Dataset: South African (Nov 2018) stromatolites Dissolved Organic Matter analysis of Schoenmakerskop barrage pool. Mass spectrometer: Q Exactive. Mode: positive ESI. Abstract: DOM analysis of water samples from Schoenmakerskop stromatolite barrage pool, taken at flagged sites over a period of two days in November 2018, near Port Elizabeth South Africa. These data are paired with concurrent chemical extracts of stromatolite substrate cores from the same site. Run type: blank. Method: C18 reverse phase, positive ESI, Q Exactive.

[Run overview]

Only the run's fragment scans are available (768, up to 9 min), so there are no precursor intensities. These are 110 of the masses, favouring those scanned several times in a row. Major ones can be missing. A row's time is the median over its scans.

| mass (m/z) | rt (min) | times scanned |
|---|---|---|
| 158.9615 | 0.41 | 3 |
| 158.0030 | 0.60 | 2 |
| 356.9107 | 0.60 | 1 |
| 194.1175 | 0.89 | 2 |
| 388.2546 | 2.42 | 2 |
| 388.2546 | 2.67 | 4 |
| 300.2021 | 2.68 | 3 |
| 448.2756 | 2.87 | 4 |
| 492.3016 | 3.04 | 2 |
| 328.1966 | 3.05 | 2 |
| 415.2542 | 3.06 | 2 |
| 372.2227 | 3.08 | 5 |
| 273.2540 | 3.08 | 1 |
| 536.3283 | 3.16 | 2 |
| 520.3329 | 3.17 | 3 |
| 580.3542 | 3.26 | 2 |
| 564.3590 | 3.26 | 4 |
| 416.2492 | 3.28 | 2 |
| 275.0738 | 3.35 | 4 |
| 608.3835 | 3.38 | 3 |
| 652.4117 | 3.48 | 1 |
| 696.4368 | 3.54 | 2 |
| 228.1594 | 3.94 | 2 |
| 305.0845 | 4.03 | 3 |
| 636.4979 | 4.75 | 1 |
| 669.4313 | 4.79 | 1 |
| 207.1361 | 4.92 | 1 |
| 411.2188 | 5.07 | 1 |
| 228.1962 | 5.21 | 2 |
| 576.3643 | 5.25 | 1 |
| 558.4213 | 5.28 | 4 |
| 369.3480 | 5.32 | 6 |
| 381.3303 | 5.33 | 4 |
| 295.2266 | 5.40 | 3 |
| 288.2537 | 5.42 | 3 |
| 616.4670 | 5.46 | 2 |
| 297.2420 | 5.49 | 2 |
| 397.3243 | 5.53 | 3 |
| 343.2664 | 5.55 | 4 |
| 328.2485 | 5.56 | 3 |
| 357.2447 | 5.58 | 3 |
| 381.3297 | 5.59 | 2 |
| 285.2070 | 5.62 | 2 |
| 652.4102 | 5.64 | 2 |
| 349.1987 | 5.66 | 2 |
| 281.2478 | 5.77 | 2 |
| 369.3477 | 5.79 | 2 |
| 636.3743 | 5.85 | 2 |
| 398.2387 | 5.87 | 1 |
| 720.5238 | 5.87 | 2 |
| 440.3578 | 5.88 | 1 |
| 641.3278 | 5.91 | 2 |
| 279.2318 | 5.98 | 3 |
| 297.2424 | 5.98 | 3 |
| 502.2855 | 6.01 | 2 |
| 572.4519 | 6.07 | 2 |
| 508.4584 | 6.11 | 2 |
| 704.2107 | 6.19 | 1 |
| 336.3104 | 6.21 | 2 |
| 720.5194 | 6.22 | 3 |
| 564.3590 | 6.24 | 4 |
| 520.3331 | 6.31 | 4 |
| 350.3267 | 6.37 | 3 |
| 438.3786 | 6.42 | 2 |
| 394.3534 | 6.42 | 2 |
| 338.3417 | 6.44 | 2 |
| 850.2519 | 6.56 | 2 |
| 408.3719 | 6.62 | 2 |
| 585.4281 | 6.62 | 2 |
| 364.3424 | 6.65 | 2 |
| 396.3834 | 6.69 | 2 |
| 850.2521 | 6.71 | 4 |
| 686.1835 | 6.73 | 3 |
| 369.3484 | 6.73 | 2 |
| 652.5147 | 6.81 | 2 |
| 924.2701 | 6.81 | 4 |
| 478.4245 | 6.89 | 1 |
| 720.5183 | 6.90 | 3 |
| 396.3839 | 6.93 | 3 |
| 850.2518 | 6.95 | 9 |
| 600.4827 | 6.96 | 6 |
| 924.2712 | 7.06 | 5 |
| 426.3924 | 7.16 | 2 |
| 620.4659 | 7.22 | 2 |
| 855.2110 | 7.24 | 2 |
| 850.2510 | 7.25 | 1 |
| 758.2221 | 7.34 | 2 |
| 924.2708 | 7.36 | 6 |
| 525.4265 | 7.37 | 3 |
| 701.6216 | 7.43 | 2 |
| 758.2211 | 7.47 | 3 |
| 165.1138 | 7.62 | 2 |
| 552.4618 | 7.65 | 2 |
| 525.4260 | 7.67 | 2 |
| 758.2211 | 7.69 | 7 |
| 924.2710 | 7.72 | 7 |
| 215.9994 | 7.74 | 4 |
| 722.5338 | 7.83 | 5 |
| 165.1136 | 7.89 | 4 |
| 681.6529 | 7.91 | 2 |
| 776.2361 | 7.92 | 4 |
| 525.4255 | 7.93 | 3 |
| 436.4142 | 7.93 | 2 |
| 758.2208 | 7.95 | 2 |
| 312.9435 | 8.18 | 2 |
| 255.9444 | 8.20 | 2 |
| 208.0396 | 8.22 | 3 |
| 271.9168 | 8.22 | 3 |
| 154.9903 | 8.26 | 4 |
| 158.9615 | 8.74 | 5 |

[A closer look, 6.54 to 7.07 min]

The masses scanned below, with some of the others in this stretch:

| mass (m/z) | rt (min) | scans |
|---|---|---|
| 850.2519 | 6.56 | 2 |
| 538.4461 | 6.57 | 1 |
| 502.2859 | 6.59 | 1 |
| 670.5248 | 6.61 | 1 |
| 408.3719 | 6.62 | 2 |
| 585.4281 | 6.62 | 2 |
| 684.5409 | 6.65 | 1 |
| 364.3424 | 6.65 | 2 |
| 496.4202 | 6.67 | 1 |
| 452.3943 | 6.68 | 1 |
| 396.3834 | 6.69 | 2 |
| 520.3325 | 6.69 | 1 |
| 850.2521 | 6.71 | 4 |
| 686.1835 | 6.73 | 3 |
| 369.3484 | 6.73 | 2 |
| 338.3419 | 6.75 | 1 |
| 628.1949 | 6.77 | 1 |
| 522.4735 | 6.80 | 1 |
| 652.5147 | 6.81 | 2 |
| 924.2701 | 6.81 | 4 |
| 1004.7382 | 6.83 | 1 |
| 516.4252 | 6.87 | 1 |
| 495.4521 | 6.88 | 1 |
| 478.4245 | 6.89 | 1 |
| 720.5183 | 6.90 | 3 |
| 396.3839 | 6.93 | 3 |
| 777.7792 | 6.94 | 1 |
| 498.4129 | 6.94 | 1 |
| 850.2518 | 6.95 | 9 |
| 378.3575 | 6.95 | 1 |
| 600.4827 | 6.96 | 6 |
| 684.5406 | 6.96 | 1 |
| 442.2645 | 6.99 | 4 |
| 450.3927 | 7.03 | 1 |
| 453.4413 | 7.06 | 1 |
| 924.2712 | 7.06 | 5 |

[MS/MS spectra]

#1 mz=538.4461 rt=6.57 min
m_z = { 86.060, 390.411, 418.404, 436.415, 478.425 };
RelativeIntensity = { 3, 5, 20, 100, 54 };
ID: The ion is C32H60NO5+. Estimated probability 0.99. Class: Carboxylic acids and derivatives.
Annotated peaks: 478.425 = C30H56NO3+; 436.415 = C28H54NO2+; 418.404 = C28H52NO+; 390.411 = C27H52N+

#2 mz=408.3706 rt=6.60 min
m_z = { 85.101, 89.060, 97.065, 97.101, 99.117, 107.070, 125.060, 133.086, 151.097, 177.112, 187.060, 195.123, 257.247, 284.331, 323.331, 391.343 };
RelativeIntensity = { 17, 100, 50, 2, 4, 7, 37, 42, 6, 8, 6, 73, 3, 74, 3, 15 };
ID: Mass differences fit NH3 to 391.343. Low-mass fragments fit 125.060 C7H9O2+, 107.070 C4H11O3+, 97.065 C6H9O+, 89.060 C4H9O2+, 85.101 C6H13+.

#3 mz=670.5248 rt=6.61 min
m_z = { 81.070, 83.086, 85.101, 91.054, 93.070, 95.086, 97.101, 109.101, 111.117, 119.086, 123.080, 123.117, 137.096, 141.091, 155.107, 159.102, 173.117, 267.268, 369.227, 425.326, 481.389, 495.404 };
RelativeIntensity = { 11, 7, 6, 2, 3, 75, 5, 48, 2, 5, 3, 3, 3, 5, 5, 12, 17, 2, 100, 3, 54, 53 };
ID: C38H72NO8+; most likely C38H68O8 as [M+NH4]+. No structure assigned. Estimated probability 0.99.
Annotated peaks: 495.404 = C30H55O5+; 481.389 = C29H53O5+; 369.227 = C20H33O6+; 173.117 = C9H17O3+; 159.102 = C8H15O3+; 155.107 = C9H15O2+; 141.091 = C8H13O2+; 119.086 = C9H11+; 109.101 = C8H13+; 97.101 = C7H13+; 95.086 = C7H11+; 85.101 = C6H13+; 83.086 = C6H11+; 81.070 = C6H9+

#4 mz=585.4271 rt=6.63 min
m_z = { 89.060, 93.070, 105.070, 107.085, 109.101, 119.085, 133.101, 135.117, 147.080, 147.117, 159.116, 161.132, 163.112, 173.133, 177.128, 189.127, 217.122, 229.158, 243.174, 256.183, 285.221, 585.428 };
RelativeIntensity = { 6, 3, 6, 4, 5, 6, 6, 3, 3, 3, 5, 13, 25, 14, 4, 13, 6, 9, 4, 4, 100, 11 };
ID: Formula candidates: C33H62O6P+ 0.44; C35H57N2O5+ 0.28. Low-mass fragments fit 173.133 C13H17+, 163.112 C11H15O+, 161.132 C12H17+, 119.085 C9H11+, 109.101 C8H13+, 105.070 C8H9+, 89.060 C4H9O2+.

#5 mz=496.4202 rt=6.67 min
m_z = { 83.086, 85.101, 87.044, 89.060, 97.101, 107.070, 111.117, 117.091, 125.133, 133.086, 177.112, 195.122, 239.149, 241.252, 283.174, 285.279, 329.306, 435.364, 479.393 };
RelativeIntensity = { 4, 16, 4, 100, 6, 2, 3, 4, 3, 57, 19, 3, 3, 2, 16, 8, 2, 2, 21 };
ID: Tentatively 3,6,9,12,15,18-Hexaoxadotriacontan-1-ol, CCCCCCCCCCCCCCOCCOCCOCCOCCOCCOCCO or a related isomer (C26H54O7, [M+NH4]+). Estimated probability 0.59. Class: Organooxygen compounds.
Annotated peaks: 479.393 = C26H55O7+; 283.174 = C12H27O7+; 117.091 = C6H13O2+; 97.101 = C7H13+; 87.044 = C4H7O2+; 85.101 = C6H13+

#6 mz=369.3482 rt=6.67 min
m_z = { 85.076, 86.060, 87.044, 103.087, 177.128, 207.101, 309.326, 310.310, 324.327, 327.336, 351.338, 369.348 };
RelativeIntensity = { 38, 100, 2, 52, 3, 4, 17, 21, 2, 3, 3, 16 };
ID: C22H45N2O2+; most likely C22H44N2O2 as [M+H]+. No structure assigned. Estimated probability 0.98.
Annotated peaks: 369.348 = C22H45N2O2+ (precursor); 310.310 = C20H40NO+; 309.326 = C20H41N2+; 103.087 = C4H11N2O+; 86.060 = C4H8NO+; 85.076 = C4H9N2+
Candidates for C22H44N2O2 [M+H]+, with the chance of each: CCCCCCCCCCCCCCCCCC(=O)NCCNC(C)=O (in silico): 0.17; none of these: 0.83

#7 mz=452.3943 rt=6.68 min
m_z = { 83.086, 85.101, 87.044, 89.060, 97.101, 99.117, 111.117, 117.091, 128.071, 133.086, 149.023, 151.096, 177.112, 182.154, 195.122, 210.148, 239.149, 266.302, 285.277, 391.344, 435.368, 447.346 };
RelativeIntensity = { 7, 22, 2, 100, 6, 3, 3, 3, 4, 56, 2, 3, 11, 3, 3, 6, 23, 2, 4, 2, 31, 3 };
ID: Tentatively CCCCCCCCCCCCCCOCCOCCOCCOCCOCCO or a related isomer (C24H50O6, [M+NH4]+). Estimated probability 0.54. Class: Organooxygen compounds.
Annotated peaks: 435.368 = C24H51O6+; 239.149 = C10H23O6+; 210.148 = C12H20NO2+; 97.101 = C7H13+; 85.101 = C6H13+; 83.086 = C6H11+

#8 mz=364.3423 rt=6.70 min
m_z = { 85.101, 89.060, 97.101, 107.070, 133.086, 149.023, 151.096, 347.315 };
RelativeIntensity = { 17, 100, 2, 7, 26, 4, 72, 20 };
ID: Tentatively 2-[2-(2-tetradecoxyethoxy)ethoxy]ethanol, CCCCCCCCCCCCCCOCCOCCOCCO or a related isomer (C20H42O4, [M+NH4]+). Estimated probability 0.61. Class: Organooxygen compounds.
Annotated peaks: 347.315 = C20H43O4+; 151.096 = C6H15O4+; 107.070 = C4H11O3+; 85.101 = C6H13+

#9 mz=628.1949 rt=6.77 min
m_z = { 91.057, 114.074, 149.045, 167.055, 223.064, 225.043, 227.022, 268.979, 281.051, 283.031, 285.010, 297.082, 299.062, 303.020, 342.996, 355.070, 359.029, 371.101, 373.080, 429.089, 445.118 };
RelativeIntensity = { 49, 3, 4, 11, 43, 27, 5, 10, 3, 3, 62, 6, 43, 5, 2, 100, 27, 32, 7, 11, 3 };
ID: Reads as siloxane background ion. Estimated probability 0.95.

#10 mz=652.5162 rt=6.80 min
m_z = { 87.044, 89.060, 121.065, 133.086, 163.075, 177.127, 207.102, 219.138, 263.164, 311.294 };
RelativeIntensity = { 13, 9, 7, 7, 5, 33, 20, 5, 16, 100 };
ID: Formula candidates: C38H70NO7+ 0.73. Top candidate: [M+H]+ of C38H69NO7. Under C38H70NO7+: assigned ions: 311.294 C20H39O2+, 263.164 C16H23O3+, 219.138 C14H19O2+, 207.102 C12H15O3+, 177.127 C12H17O+, 163.075 C10H11O2+, 121.065 C8H9O+, 87.044 C4H7O2+.

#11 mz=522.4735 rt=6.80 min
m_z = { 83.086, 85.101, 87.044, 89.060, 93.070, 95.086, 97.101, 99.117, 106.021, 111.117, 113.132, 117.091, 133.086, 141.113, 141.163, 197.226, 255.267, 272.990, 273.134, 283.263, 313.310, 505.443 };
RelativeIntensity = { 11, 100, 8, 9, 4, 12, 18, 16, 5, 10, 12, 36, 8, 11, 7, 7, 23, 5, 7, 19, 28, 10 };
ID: C29H64NO6+; most likely C29H60O6 as [M+NH4]+. No structure assigned. Estimated probability 0.76.
Annotated peaks: 283.263 = C18H35O2+; 255.267 = C17H35O+; 197.226 = C14H29+; 141.163 = C10H21+; 117.091 = C6H13O2+; 113.132 = C8H17+; 111.117 = C8H15+; 99.117 = C7H15+; 97.101 = C7H13+; 95.086 = C7H11+; 93.070 = C7H9+; 87.044 = C4H7O2+; 85.101 = C6H13+; 83.086 = C6H11+
Candidates for C29H60O6 [M+NH4]+, with the chance of each: CCCCCCCCCCCCCCOCC(C)OCC(C)OCC(C)OCC(C)OCC(C)O (in silico): 0.18; none of these: 0.82

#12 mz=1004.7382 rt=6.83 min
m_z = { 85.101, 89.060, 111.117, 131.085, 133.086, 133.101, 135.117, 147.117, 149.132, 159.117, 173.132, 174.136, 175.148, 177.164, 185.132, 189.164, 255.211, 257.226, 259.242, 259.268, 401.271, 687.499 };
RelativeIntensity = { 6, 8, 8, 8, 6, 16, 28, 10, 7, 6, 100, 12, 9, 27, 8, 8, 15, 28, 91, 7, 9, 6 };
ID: Best ion formula, uncertain: C65H98NO7+. Estimated probability 0.54.
Annotated peaks: 687.499 = C45H67O5+; 259.242 = C19H31+; 257.226 = C19H29+; 255.211 = C19H27+; 189.164 = C14H21+; 185.132 = C14H17+; 177.164 = C13H21+; 175.148 = C13H19+; 173.132 = C13H17+; 159.117 = C12H15+; 149.132 = C11H17+; 147.117 = C11H15+; 135.117 = C10H15+; 131.085 = C10H11+; 111.117 = C8H15+; 85.101 = C6H13+

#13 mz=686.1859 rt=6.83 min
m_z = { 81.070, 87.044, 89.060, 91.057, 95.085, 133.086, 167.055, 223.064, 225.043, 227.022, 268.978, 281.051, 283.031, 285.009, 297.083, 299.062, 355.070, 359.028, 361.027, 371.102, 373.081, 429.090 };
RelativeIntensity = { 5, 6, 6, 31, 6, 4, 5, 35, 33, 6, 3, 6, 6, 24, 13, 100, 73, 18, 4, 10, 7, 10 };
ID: Reads as siloxane background ion. Estimated probability 0.95.

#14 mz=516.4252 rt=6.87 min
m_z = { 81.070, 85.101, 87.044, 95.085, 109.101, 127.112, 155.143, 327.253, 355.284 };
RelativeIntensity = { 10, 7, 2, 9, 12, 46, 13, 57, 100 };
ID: C29H58NO6+; most likely C29H54O6 as [M+NH4]+. No structure assigned. Estimated probability 0.97. Class: Glycerolipids.
Annotated peaks: 355.284 = C21H39O4+; 327.253 = C19H35O4+; 155.143 = C10H19O+; 127.112 = C8H15O+; 109.101 = C8H13+; 95.085 = C7H11+; 85.101 = C6H13+; 81.070 = C6H9+

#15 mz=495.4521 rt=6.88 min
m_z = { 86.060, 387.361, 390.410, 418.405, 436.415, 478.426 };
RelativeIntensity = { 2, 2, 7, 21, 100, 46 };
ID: Best ion formula, uncertain: C30H59N2O3+. Estimated probability 0.74.
Annotated peaks: 478.426 = C30H56NO3+; 436.415 = C28H54NO2+; 418.405 = C28H52NO+; 390.410 = C27H52N+

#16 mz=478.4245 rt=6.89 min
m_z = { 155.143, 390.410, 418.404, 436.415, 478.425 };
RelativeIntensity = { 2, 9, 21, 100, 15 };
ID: Best ion formula, uncertain: C30H56NO3+. Estimated probability 0.66.
Annotated peaks: 478.425 = C30H56NO3+ (precursor); 436.415 = C28H54NO2+; 418.404 = C28H52NO+; 390.410 = C27H52N+

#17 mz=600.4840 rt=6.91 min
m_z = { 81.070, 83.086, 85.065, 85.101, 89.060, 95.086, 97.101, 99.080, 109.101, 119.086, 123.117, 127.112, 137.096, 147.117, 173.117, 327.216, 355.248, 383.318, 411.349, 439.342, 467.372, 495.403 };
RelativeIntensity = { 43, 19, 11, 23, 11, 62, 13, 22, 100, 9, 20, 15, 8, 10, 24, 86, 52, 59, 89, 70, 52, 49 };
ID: Best ion formula, uncertain: C34H66NO7+.
Annotated peaks: 495.403 = C30H55O5+; 467.372 = C28H51O5+; 439.342 = C26H47O5+; 411.349 = C25H47O4+; 355.248 = C20H35O5+; 327.216 = C18H31O5+; 173.117 = C9H17O3+; 147.117 = C11H15+; 137.096 = C9H13O+; 127.112 = C8H15O+; 123.117 = C9H15+; 119.086 = C9H11+; 109.101 = C8H13+; 99.080 = C6H11O+; 97.101 = C7H13+; 95.086 = C7H11+; 85.101 = C6H13+; 85.065 = C5H9O+; 83.086 = C6H11+; 81.070 = C6H9+

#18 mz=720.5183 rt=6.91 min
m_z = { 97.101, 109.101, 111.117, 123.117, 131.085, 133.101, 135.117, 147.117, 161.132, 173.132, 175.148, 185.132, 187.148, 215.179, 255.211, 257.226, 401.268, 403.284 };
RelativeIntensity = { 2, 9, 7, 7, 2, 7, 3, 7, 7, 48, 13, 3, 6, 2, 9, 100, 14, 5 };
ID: C45H70NO6+; most likely C45H66O6 as [M+NH4]+. No structure assigned. Estimated probability 0.94. Class: Prenol lipids.
Annotated peaks: 403.284 = C25H39O4+; 401.268 = C25H37O4+; 257.226 = C19H29+; 255.211 = C19H27+; 187.148 = C14H19+; 175.148 = C13H19+; 173.132 = C13H17+; 161.132 = C12H17+; 147.117 = C11H15+; 123.117 = C9H15+; 111.117 = C8H15+; 109.101 = C8H13+

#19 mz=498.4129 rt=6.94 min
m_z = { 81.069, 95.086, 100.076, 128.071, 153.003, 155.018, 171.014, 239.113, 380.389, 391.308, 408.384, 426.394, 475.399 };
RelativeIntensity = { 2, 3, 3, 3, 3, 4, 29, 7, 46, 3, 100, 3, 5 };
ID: Best ion formula, uncertain: C29H56NO5+. Another ion of the same compound would help confirm this. Estimated probability 0.55.
Annotated peaks: 408.384 = C26H50NO2+; 380.389 = C25H50NO+

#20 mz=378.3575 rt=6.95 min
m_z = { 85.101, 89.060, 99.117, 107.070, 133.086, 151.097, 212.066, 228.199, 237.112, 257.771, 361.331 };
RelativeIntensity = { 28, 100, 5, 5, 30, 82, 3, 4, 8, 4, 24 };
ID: Tentatively 2-[2-(2-pentadecoxyethoxy)ethoxy]ethanol, CCCCCCCCCCCCCCCOCCOCCOCCO or a related isomer (C21H44O4, [M+NH4]+). Estimated probability 0.66. Class: Organooxygen compounds.
Annotated peaks: 361.331 = C21H45O4+; 151.097 = C6H15O4+; 107.070 = C4H11O3+; 99.117 = C7H15+; 85.101 = C6H13+

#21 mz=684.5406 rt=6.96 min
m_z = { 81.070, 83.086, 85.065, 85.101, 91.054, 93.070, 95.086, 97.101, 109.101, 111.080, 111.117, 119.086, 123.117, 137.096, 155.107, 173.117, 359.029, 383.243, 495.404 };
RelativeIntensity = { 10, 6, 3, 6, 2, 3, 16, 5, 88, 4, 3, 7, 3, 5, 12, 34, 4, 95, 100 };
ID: Best ion formula, uncertain: C39H74NO8+.
Annotated peaks: 495.404 = C30H55O5+; 383.243 = C21H35O6+; 173.117 = C9H17O3+; 155.107 = C9H15O2+; 137.096 = C9H13O+; 119.086 = C9H11+; 109.101 = C8H13+; 97.101 = C7H13+; 95.086 = C7H11+; 85.101 = C6H13+; 83.086 = C6H11+; 81.070 = C6H9+

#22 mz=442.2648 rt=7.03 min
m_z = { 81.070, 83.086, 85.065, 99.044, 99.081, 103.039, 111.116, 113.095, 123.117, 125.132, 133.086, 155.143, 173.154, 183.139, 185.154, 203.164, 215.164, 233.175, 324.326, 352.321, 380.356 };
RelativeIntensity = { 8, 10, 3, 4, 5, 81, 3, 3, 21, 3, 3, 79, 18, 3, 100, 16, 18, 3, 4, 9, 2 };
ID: C19H40NO10+; most likely C19H36O10 as [M+NH4]+. No structure assigned. Estimated probability 0.86.
Annotated peaks: 215.164 = C12H23O3+; 203.164 = C11H23O3+; 185.154 = C11H21O2+; 173.154 = C10H21O2+; 155.143 = C10H19O+; 123.117 = C9H15+; 103.039 = C4H7O3+; 99.081 = C6H11O+; 83.086 = C6H11+; 81.070 = C6H9+

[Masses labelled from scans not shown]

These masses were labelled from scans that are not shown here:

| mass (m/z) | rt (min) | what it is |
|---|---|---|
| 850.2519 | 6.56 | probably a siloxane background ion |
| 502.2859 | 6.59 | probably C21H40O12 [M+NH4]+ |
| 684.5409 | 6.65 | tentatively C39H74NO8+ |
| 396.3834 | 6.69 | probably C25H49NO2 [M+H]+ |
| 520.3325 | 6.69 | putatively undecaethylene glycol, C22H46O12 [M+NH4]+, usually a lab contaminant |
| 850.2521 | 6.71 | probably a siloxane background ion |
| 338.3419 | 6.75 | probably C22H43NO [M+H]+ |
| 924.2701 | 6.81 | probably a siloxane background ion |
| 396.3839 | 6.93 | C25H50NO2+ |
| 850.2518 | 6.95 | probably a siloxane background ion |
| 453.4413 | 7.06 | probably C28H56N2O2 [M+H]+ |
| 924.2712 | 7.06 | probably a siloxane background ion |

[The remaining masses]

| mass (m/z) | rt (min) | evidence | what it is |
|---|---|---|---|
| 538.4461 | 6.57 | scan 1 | C32H60NO5+ |
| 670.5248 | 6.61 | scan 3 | probably C38H68O8 [M+NH4]+ |
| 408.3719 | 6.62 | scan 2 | unknown |
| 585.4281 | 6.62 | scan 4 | unknown |
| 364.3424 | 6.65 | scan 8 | tentatively 2-[2-(2-tetradecoxyethoxy)ethoxy]ethanol or an isomer, C20H42O4 [M+NH4]+, usually a lab contaminant |
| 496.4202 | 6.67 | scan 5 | tentatively 3,6,9,12,15,18-Hexaoxadotriacontan-1-ol or an isomer, C26H54O7 [M+NH4]+, usually a lab contaminant |
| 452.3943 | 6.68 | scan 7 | tentatively CCCCCCCCCCCCCCOCCOCCOCCOCCOCCO or an isomer, C24H50O6 [M+NH4]+, usually a lab contaminant |
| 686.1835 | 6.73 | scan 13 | probably a siloxane background ion |
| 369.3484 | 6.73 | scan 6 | probably C22H44N2O2 [M+H]+ |
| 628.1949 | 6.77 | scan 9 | probably a siloxane background ion |
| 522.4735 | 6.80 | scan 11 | probably C29H60O6 [M+NH4]+ |
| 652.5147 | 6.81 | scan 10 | unknown |
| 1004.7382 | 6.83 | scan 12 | tentatively C65H98NO7+ |
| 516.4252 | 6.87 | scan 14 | probably C29H54O6 [M+NH4]+ |
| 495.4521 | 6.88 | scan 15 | tentatively C30H59N2O3+ |
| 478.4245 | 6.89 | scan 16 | tentatively C30H56NO3+ |
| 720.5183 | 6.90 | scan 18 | probably C45H66O6 [M+NH4]+ |
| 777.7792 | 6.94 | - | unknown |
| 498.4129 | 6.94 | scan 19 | tentatively C29H56NO5+ |
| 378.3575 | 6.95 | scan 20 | tentatively 2-[2-(2-pentadecoxyethoxy)ethoxy]ethanol or an isomer, C21H44O4 [M+NH4]+, usually a lab contaminant |
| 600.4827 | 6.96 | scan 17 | tentatively C34H66NO7+ |
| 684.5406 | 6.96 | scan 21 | tentatively C39H74NO8+ |
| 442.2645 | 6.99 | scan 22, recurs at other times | probably C19H36O10 [M+NH4]+ (perhaps background, or a peak's tail) |
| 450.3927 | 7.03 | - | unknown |